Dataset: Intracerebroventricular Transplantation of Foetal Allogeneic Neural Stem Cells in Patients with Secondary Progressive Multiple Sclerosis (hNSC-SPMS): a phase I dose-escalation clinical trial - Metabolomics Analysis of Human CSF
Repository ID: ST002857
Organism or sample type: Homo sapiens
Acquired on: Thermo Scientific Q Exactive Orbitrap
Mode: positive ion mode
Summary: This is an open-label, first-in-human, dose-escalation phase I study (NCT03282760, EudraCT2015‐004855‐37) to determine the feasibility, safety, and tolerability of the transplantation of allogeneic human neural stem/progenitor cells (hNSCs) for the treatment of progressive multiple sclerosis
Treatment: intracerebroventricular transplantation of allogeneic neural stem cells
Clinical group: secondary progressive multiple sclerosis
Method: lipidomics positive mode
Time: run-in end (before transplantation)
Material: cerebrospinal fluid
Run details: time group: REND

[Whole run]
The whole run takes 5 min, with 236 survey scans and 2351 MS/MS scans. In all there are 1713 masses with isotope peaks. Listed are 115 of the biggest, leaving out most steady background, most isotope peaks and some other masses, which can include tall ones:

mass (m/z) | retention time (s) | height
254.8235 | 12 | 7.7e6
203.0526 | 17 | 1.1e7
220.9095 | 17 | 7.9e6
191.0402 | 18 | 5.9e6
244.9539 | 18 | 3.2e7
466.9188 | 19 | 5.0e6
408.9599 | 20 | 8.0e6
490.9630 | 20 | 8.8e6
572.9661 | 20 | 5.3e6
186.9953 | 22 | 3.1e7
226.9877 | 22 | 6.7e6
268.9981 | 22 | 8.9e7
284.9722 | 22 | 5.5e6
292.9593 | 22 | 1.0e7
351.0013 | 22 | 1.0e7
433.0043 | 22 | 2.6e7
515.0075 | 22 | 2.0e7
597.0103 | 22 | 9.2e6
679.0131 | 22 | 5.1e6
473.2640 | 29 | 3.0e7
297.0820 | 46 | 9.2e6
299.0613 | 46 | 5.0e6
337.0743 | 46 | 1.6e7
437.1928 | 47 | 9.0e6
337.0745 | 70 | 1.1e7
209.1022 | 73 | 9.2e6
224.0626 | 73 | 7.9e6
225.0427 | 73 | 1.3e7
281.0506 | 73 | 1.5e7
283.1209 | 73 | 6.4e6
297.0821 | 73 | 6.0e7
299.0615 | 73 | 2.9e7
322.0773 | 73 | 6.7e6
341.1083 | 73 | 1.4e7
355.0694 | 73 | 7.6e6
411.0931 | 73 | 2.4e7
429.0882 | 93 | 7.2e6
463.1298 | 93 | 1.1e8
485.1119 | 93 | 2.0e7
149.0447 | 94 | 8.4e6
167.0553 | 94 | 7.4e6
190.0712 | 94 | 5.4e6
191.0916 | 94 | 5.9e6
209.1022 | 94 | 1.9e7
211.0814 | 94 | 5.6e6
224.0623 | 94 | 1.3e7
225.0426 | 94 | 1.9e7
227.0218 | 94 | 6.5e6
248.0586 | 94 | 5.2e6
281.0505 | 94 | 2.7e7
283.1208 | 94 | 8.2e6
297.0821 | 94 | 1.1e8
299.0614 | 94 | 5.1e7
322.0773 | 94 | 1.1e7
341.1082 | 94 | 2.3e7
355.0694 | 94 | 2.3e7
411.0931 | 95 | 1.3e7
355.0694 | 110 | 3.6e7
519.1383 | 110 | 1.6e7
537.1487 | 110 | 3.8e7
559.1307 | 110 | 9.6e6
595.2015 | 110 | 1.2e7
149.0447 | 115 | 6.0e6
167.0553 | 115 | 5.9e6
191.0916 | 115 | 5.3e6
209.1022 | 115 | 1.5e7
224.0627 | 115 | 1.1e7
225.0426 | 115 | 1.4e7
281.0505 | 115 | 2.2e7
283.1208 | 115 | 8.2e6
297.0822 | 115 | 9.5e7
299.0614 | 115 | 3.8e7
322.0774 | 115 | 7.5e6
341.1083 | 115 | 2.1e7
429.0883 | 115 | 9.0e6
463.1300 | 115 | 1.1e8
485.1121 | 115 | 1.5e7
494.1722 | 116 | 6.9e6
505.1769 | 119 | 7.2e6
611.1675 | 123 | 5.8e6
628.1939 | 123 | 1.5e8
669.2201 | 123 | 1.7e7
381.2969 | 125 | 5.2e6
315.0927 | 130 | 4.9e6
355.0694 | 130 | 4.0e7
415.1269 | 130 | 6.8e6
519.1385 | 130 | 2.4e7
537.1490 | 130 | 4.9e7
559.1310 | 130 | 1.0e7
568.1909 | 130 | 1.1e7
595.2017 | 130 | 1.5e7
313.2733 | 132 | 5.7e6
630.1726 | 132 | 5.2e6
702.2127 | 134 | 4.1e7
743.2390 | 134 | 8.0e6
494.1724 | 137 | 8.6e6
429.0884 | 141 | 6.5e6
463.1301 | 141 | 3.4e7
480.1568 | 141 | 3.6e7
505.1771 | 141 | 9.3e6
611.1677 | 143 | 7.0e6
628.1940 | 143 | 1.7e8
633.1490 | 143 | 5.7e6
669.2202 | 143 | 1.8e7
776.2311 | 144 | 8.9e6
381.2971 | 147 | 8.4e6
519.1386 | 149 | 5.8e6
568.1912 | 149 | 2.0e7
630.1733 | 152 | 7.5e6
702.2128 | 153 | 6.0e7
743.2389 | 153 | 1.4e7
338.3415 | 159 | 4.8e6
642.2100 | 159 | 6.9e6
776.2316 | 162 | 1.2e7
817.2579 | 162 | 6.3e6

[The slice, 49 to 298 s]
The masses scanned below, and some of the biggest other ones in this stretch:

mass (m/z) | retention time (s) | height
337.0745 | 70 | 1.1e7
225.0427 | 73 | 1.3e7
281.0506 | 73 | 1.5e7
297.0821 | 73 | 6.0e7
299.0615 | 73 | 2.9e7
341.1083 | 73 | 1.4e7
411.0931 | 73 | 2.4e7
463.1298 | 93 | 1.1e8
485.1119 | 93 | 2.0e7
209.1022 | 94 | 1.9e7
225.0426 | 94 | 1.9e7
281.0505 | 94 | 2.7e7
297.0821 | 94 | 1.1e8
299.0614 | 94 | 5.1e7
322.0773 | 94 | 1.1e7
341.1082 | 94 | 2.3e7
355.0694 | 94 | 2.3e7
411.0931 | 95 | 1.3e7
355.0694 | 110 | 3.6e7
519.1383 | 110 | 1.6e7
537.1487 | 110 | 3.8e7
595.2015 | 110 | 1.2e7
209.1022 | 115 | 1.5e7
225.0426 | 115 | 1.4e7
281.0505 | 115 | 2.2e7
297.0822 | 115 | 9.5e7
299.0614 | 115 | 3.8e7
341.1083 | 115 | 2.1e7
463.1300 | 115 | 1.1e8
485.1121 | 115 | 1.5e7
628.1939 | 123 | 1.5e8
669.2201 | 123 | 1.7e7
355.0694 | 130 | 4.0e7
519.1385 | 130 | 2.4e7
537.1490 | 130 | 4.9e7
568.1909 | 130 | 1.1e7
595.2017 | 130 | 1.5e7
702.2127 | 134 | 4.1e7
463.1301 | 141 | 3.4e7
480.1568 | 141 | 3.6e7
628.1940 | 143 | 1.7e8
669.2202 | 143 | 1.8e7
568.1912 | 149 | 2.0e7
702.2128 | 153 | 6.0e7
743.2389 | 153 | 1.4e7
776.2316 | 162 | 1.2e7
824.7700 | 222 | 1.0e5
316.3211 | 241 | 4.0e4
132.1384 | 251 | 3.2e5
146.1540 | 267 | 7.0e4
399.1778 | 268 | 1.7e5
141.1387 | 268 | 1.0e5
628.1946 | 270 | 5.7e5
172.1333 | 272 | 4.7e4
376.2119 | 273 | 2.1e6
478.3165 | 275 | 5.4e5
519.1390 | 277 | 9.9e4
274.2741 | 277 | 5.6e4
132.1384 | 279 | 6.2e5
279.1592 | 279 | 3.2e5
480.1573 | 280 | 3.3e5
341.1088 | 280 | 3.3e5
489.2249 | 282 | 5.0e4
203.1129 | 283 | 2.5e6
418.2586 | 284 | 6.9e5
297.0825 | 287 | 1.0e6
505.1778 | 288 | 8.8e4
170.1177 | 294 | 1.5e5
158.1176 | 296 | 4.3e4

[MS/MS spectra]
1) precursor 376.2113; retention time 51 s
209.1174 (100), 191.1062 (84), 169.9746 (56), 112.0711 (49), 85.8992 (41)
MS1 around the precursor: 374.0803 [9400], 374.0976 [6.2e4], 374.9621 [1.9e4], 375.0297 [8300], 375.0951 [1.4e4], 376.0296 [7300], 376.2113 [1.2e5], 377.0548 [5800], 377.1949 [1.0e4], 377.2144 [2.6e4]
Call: [M+NH4]+ of C21H26O5, probably Bisphenol A (2,3-dihydroxypropyl) glycidyl ether, CC(C)(c1ccc(OCC(O)CO)cc1)c1ccc(OCC2CO2)cc1. Estimated probability 0.81.
Peaks: m/z 209.1174 C12H17O3+ (*C(C)(C)c1ccc(OCC(O)CO)cc1); m/z 191.1062 C12H15O2+ (*C(C)(C)c1ccc(OCC2CO2)cc1)
Possible structures for C21H26O5 [M+NH4]+ (probability): Bisphenol A (2,3-dihydroxypropyl) glycidyl ether, CC(C)(c1ccc(OCC(O)CO)cc1)c1ccc(OCC2CO2)cc1 81%; something else 19%

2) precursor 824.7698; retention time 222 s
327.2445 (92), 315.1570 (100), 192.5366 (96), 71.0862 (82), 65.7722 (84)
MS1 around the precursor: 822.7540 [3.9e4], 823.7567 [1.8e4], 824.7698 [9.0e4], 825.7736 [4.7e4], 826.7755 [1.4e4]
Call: Ion formula probably C51H102NO6+. Much of the strong signal is not assigned to this ion.

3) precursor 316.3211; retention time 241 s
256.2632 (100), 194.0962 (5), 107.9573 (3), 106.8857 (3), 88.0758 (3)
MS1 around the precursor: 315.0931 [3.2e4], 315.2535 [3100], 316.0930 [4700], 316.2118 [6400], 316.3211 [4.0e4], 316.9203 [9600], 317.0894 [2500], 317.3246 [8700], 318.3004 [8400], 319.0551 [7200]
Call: The ion is C19H42NO2+. Estimated probability 1.00.
Peaks: m/z 256.2632 C16H34NO+ loss of C3H8O
Possible structures for C19H38O2 [M+NH4]+ (probability): FA 19:0, CCCCCCCCCCCCCCCCCCC(=O)O 11%; something else 89%

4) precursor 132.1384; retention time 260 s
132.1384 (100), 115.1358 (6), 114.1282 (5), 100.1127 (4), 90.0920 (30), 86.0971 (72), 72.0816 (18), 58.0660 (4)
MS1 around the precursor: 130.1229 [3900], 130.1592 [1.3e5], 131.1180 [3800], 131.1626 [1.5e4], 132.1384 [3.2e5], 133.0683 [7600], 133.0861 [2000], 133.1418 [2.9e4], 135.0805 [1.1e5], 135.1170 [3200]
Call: Ion C7H18NO+, likely [M+H]+ of C7H17NO; structure open. Estimated probability 0.79.
Peaks: m/z 132.1384 precursor; m/z 114.1282 C7H16N+ loss of H2O; m/z 100.1127 C6H14N+ loss of CH4O; m/z 90.0920 C4H12NO+ loss of C3H6; m/z 86.0971 C5H12N+ loss of C2H6O; m/z 72.0816 C4H10N+ loss of C3H8O; m/z 58.0660 C3H8N+ loss of C4H10O
Possible structures for C7H17NO [M+H]+ (probability): N-methyl-N-propylpropan-1-amine oxide, CCC[N+](C)([O-])CCC (in silico) 13%; something else 87%

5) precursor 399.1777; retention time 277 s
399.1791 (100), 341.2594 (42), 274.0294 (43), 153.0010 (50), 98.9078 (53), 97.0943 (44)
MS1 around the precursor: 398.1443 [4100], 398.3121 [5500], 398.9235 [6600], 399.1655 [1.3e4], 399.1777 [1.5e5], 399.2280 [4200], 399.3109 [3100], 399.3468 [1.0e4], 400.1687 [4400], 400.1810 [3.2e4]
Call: Ion formula probably C21H28NaO6+. A better scan would help confirm this. Much of the strong signal is not assigned to this ion.

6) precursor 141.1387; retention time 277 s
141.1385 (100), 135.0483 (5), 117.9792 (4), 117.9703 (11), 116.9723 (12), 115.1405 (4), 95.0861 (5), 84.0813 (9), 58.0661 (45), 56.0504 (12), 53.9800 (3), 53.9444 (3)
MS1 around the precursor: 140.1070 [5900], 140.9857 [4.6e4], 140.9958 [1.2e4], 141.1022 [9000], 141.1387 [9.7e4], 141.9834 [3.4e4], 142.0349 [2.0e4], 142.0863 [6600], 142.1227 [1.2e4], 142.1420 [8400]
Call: The ion is C8H17N2+. A better scan would help confirm this. Estimated probability 0.98.
Peaks: m/z 141.1385 precursor; m/z 95.0861 C7H11+ loss of CH6N2; m/z 84.0813 C5H10N+ loss of C3H7N; m/z 58.0661 C3H8N+ loss of C5H9N; m/z 56.0504 C3H6N+ loss of C5H11N

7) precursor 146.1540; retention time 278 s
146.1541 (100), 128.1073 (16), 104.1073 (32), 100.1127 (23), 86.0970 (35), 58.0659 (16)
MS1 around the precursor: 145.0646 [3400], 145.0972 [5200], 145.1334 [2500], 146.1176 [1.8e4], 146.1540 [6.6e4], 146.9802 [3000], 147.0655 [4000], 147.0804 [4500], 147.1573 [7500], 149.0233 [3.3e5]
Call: Ion C8H20NO+, likely [M+H]+ of C8H19NO; structure open. Estimated probability 0.89. Likely class: Organonitrogen compounds.
Peaks: m/z 146.1541 precursor; m/z 104.1073 C5H14NO+ loss of C3H6; m/z 100.1127 C6H14N+ loss of C2H6O; m/z 86.0970 C5H12N+ loss of C3H8O; m/z 58.0659 C3H8N+ loss of C5H12O
Possible structures for C8H19NO [M+H]+ (probability): N-ethyl-N-propylpropan-1-amine oxide, CCC[N+]([O-])(CC)CCC 31%; CCCC[N+](C)([O-])CCC (in silico) 6%; something else 63%

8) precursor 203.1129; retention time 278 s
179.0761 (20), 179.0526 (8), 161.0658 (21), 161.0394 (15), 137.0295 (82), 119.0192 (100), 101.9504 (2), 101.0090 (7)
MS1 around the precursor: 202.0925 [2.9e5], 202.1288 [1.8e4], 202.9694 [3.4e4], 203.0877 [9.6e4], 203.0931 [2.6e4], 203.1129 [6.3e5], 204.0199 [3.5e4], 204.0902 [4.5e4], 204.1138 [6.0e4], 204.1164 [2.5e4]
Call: Reads as magnesium adduct ion (MgC8H19O4+). Estimated probability 0.80.

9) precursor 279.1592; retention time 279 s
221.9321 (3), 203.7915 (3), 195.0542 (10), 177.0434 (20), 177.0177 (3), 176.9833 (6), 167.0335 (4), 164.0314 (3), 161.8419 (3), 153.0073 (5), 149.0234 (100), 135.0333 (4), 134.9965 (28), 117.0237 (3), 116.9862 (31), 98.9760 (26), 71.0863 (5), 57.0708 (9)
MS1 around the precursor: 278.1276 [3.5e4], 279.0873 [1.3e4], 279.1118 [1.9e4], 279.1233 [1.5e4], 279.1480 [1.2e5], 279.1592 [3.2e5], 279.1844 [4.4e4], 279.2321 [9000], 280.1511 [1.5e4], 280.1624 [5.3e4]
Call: Tentatively MEHP, CCCCC(CC)COC(=O)c1ccccc1C(=O)O (C16H22O4, [M+H]+). Much of the strong signal is not assigned to this ion.

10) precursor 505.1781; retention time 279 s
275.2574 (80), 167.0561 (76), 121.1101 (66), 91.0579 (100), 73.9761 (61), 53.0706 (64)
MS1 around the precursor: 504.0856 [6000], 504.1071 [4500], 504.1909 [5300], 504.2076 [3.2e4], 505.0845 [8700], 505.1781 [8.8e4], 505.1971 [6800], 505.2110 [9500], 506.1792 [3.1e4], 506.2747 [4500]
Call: Reads as siloxane background ion. A better scan would help confirm this. Estimated probability 0.93.

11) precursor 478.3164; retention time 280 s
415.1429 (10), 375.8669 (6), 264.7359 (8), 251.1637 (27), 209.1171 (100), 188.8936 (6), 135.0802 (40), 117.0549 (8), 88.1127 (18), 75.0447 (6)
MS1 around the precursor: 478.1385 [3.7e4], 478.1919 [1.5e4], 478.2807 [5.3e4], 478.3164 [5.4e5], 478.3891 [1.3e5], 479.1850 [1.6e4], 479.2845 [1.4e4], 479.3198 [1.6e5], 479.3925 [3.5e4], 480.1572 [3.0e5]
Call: Tentatively CC(C)OCC(O)COc1ccc(C(C)(C)c2ccc(OCC(O)COC(C)C)cc2)cc1 or a related isomer (C27H40O6, [M+NH4]+). Estimated probability 0.51.
Peaks: m/z 251.1637 C15H23O3+; m/z 209.1171 C12H17O3+; m/z 135.0802 C9H11O+; m/z 117.0549 C5H9O3+; m/z 75.0447 C3H7O2+
Possible structures for C27H40O6 [M+NH4]+ (probability): CC(C)OCC(O)COc1ccc(C(C)(C)c2ccc(OCC(O)COC(C)C)cc2)cc1 41%; something else 59%

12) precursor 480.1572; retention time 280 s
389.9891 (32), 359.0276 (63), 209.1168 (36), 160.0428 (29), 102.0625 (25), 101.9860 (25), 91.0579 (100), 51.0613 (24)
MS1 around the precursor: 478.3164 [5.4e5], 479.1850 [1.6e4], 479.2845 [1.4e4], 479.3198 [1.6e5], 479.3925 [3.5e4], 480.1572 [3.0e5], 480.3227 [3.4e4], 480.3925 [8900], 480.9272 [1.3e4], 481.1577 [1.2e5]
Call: Reads as siloxane background ion. A better scan would help confirm this. Estimated probability 0.93.

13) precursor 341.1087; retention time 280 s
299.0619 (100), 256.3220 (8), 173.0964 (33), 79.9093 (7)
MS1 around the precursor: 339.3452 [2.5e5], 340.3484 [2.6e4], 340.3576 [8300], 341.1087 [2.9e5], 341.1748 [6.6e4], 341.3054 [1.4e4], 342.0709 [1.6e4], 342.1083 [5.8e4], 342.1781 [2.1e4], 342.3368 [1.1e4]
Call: Reads as siloxane background ion. A better scan would help confirm this. Estimated probability 0.93.

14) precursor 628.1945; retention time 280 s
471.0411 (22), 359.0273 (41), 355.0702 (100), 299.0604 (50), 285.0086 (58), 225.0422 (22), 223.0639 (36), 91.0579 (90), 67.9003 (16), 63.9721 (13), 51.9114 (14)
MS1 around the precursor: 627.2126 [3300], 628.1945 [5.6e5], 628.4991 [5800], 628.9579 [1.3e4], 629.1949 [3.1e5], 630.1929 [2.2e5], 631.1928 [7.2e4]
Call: Reads as siloxane background ion. Estimated probability 0.95.

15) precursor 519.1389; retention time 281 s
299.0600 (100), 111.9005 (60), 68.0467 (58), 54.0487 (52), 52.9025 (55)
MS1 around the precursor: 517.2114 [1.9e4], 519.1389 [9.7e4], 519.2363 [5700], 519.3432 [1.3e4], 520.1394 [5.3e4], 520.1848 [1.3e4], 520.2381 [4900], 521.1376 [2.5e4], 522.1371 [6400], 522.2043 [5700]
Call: Reads as siloxane background ion. A better scan would help confirm this. Estimated probability 0.93.

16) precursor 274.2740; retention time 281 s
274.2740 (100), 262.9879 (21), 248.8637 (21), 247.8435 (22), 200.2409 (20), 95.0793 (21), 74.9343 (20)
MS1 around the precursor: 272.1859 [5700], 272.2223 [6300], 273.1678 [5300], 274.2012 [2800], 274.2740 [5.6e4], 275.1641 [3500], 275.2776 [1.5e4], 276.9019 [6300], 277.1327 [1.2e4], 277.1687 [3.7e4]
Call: The ion is C16H36NO2+. A better scan would help confirm this. Much of the strong signal is not assigned to this ion.

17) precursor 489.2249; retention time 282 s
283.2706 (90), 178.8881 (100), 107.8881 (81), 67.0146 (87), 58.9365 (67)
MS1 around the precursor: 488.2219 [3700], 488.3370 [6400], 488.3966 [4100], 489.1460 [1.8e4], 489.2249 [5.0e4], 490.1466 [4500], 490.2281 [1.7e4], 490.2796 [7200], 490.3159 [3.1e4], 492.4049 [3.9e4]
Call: The ion is C28H34NaO6+. This ion alone may not settle the call. Much of the strong signal is not assigned to this ion.

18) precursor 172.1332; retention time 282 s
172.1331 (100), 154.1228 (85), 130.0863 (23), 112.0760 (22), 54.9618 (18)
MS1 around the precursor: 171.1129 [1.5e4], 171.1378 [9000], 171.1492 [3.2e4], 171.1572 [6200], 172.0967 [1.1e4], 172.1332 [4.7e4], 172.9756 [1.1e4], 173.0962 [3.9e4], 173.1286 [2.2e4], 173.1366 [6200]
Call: Ion C9H18NO2+, likely [M+H]+ of C9H17NO2; structure open. Estimated probability 0.72.
Peaks: m/z 172.1331 precursor; m/z 154.1228 C9H16NO+ loss of H2O; m/z 130.0863 C6H12NO2+ loss of C3H6; m/z 112.0760 C6H10NO+ loss of C3H8O
Possible structures for C9H17NO2 [M+H]+ (probability): 4-hydroxy-2-methyl-N-propan-2-ylpent-2-enamide, CC(=CC(C)O)C(=O)NC(C)C 13%; something else 87%

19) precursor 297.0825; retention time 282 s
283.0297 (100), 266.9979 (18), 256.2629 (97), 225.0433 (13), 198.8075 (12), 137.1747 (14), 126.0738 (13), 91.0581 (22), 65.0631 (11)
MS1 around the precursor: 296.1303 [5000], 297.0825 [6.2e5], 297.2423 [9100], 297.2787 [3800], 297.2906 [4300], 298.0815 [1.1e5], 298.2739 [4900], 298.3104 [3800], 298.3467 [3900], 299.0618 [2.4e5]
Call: Reads as metal adduct ion. Estimated probability 0.76.

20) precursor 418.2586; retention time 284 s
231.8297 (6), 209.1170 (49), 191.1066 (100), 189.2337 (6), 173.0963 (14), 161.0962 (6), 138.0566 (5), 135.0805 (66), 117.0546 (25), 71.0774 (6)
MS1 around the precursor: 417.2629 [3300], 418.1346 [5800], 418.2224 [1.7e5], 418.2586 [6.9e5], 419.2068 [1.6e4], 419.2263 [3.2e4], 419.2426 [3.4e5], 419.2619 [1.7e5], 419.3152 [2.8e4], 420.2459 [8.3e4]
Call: Ion C24H36NO5+, likely [M+NH4]+ of C24H32O5; structure open. Estimated probability 0.99.
Peaks: m/z 209.1170 C12H17O3+; m/z 191.1066 C12H15O2+; m/z 173.0963 C12H13O+; m/z 161.0962 C11H13O+; m/z 135.0805 C9H11O+; m/z 117.0546 C5H9O3+
Possible structures for C24H32O5 [M+NH4]+ (probability): CCCOCC(O)COc1ccc(C(C)(C)c2ccc(OCC3CO3)cc2)cc1 27%; CC(C)OCC(O)COc1ccc(C(C)(C)c2ccc(OCC3CO3)cc2)cc1 (in silico) 16%; something else 57%

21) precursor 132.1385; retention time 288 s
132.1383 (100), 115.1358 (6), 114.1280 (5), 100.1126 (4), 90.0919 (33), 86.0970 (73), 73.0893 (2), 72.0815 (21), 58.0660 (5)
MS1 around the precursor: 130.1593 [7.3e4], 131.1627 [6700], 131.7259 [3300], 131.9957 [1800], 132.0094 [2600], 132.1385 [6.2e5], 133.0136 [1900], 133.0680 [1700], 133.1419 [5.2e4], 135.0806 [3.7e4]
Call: The ion is C7H18NO+. Estimated probability 1.00.
Peaks: m/z 132.1383 precursor; m/z 114.1280 C7H16N+ loss of H2O; m/z 100.1126 C6H14N+ loss of CH4O; m/z 90.0919 C4H12NO+ loss of C3H6; m/z 86.0970 C5H12N+ loss of C2H6O; m/z 72.0815 C4H10N+ loss of C3H8O; m/z 58.0660 C3H8N+ loss of C4H10O

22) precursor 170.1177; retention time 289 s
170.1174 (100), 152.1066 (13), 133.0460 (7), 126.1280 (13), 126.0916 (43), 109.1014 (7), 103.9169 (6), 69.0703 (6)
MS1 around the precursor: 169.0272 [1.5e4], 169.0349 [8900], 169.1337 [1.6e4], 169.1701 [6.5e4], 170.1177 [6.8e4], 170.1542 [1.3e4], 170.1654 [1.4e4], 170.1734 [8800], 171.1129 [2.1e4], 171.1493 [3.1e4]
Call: The ion is C9H16NO2+. Estimated probability 0.96.
Peaks: m/z 170.1174 precursor; m/z 152.1066 C9H14NO+ loss of H2O; m/z 126.1280 C8H16N+ loss of CO2; m/z 126.0916 C7H12NO+ loss of C2H4O; m/z 109.1014 C8H13+ loss of CH3NO2; m/z 69.0703 C5H9+

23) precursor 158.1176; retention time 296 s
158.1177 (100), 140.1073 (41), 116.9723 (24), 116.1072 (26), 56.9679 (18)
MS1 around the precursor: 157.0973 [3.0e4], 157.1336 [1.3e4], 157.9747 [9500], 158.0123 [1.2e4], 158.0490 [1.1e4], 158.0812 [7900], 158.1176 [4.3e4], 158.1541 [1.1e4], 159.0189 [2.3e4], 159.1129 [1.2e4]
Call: The ion is C8H16NO2+. Estimated probability 0.98.
Peaks: m/z 158.1177 precursor; m/z 140.1073 C8H14NO+ loss of H2O; m/z 116.1072 C6H14NO+ loss of C2H2O

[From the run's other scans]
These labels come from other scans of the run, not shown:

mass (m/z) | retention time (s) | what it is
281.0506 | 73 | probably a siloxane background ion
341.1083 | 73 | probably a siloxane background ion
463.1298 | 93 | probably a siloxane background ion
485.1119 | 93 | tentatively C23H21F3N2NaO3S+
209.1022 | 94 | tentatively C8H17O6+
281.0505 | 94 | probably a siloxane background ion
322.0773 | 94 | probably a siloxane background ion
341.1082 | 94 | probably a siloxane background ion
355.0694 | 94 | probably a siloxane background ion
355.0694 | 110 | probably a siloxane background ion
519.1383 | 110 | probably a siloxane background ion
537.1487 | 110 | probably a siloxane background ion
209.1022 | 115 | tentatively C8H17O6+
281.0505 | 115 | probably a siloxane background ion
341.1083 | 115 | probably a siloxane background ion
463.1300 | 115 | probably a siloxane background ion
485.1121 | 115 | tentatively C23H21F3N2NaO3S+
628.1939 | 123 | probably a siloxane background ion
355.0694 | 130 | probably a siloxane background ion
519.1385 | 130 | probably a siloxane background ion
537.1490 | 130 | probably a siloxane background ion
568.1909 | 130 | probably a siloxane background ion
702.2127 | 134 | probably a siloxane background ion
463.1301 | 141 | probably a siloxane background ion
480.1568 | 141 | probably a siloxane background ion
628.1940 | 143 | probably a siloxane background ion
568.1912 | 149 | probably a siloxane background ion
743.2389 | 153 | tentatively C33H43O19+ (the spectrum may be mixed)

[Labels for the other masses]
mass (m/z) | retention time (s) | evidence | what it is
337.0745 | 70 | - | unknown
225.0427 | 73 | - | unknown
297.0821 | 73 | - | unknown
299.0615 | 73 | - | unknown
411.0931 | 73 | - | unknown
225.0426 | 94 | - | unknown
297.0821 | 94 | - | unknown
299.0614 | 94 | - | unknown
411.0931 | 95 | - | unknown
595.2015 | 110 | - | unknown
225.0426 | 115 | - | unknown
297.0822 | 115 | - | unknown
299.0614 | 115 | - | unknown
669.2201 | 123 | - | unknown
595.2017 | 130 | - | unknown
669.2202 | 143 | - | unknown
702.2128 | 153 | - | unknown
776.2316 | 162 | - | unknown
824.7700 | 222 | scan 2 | tentatively C51H102NO6+ (the spectrum may be mixed)
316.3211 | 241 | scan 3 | C19H42NO2+
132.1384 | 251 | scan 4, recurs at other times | probably C7H17NO [M+H]+ (perhaps background, or a peak's tail)
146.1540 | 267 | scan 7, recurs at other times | probably C8H19NO [M+H]+ (perhaps background, or a peak's tail)
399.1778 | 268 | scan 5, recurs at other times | tentatively C21H28NaO6+ (the spectrum may be mixed) (perhaps background, or a peak's tail)
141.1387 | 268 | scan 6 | probably C8H17N2+
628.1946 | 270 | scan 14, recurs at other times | probably a siloxane background ion (perhaps background, or a peak's tail)
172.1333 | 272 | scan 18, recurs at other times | probably C9H17NO2 [M+H]+ (perhaps background, or a peak's tail)
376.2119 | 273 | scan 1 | likely Bisphenol A (2,3-dihydroxypropyl) glycidyl ether, C21H26O5 [M+NH4]+, usually a lab contaminant
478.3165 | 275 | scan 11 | tentatively CC(C)OCC(O)COc1ccc(C(C)(C)c2ccc(OCC(O)COC(C)C)cc2)cc1 or an isomer, C27H40O6 [M+NH4]+, usually a lab contaminant
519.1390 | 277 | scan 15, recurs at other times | probably a siloxane background ion (perhaps background, or a peak's tail)
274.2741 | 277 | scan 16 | probably C16H36NO2+ (the spectrum may be mixed)
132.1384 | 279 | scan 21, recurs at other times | C7H18NO+ (perhaps background, or a peak's tail)
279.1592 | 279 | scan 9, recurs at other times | tentatively MEHP, C16H22O4 [M+H]+ (the spectrum may be mixed), usually a lab contaminant (perhaps background, or a peak's tail)
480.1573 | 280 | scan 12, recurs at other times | probably a siloxane background ion (perhaps background, or a peak's tail)
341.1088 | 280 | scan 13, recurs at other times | probably a siloxane background ion (perhaps background, or a peak's tail)
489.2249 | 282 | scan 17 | probably C28H34NaO6+ (the spectrum may be mixed)
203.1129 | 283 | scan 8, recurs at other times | probably a magnesium adduct ion (perhaps background, or a peak's tail)
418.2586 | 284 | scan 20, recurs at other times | probably C24H32O5 [M+NH4]+ (perhaps background, or a peak's tail)
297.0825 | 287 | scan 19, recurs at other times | probably a metal adduct ion (perhaps background, or a peak's tail)
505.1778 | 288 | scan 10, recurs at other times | probably a siloxane background ion (perhaps background, or a peak's tail)
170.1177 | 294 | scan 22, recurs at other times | C9H16NO2+ (perhaps background, or a peak's tail)
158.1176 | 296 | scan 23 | C8H16NO2+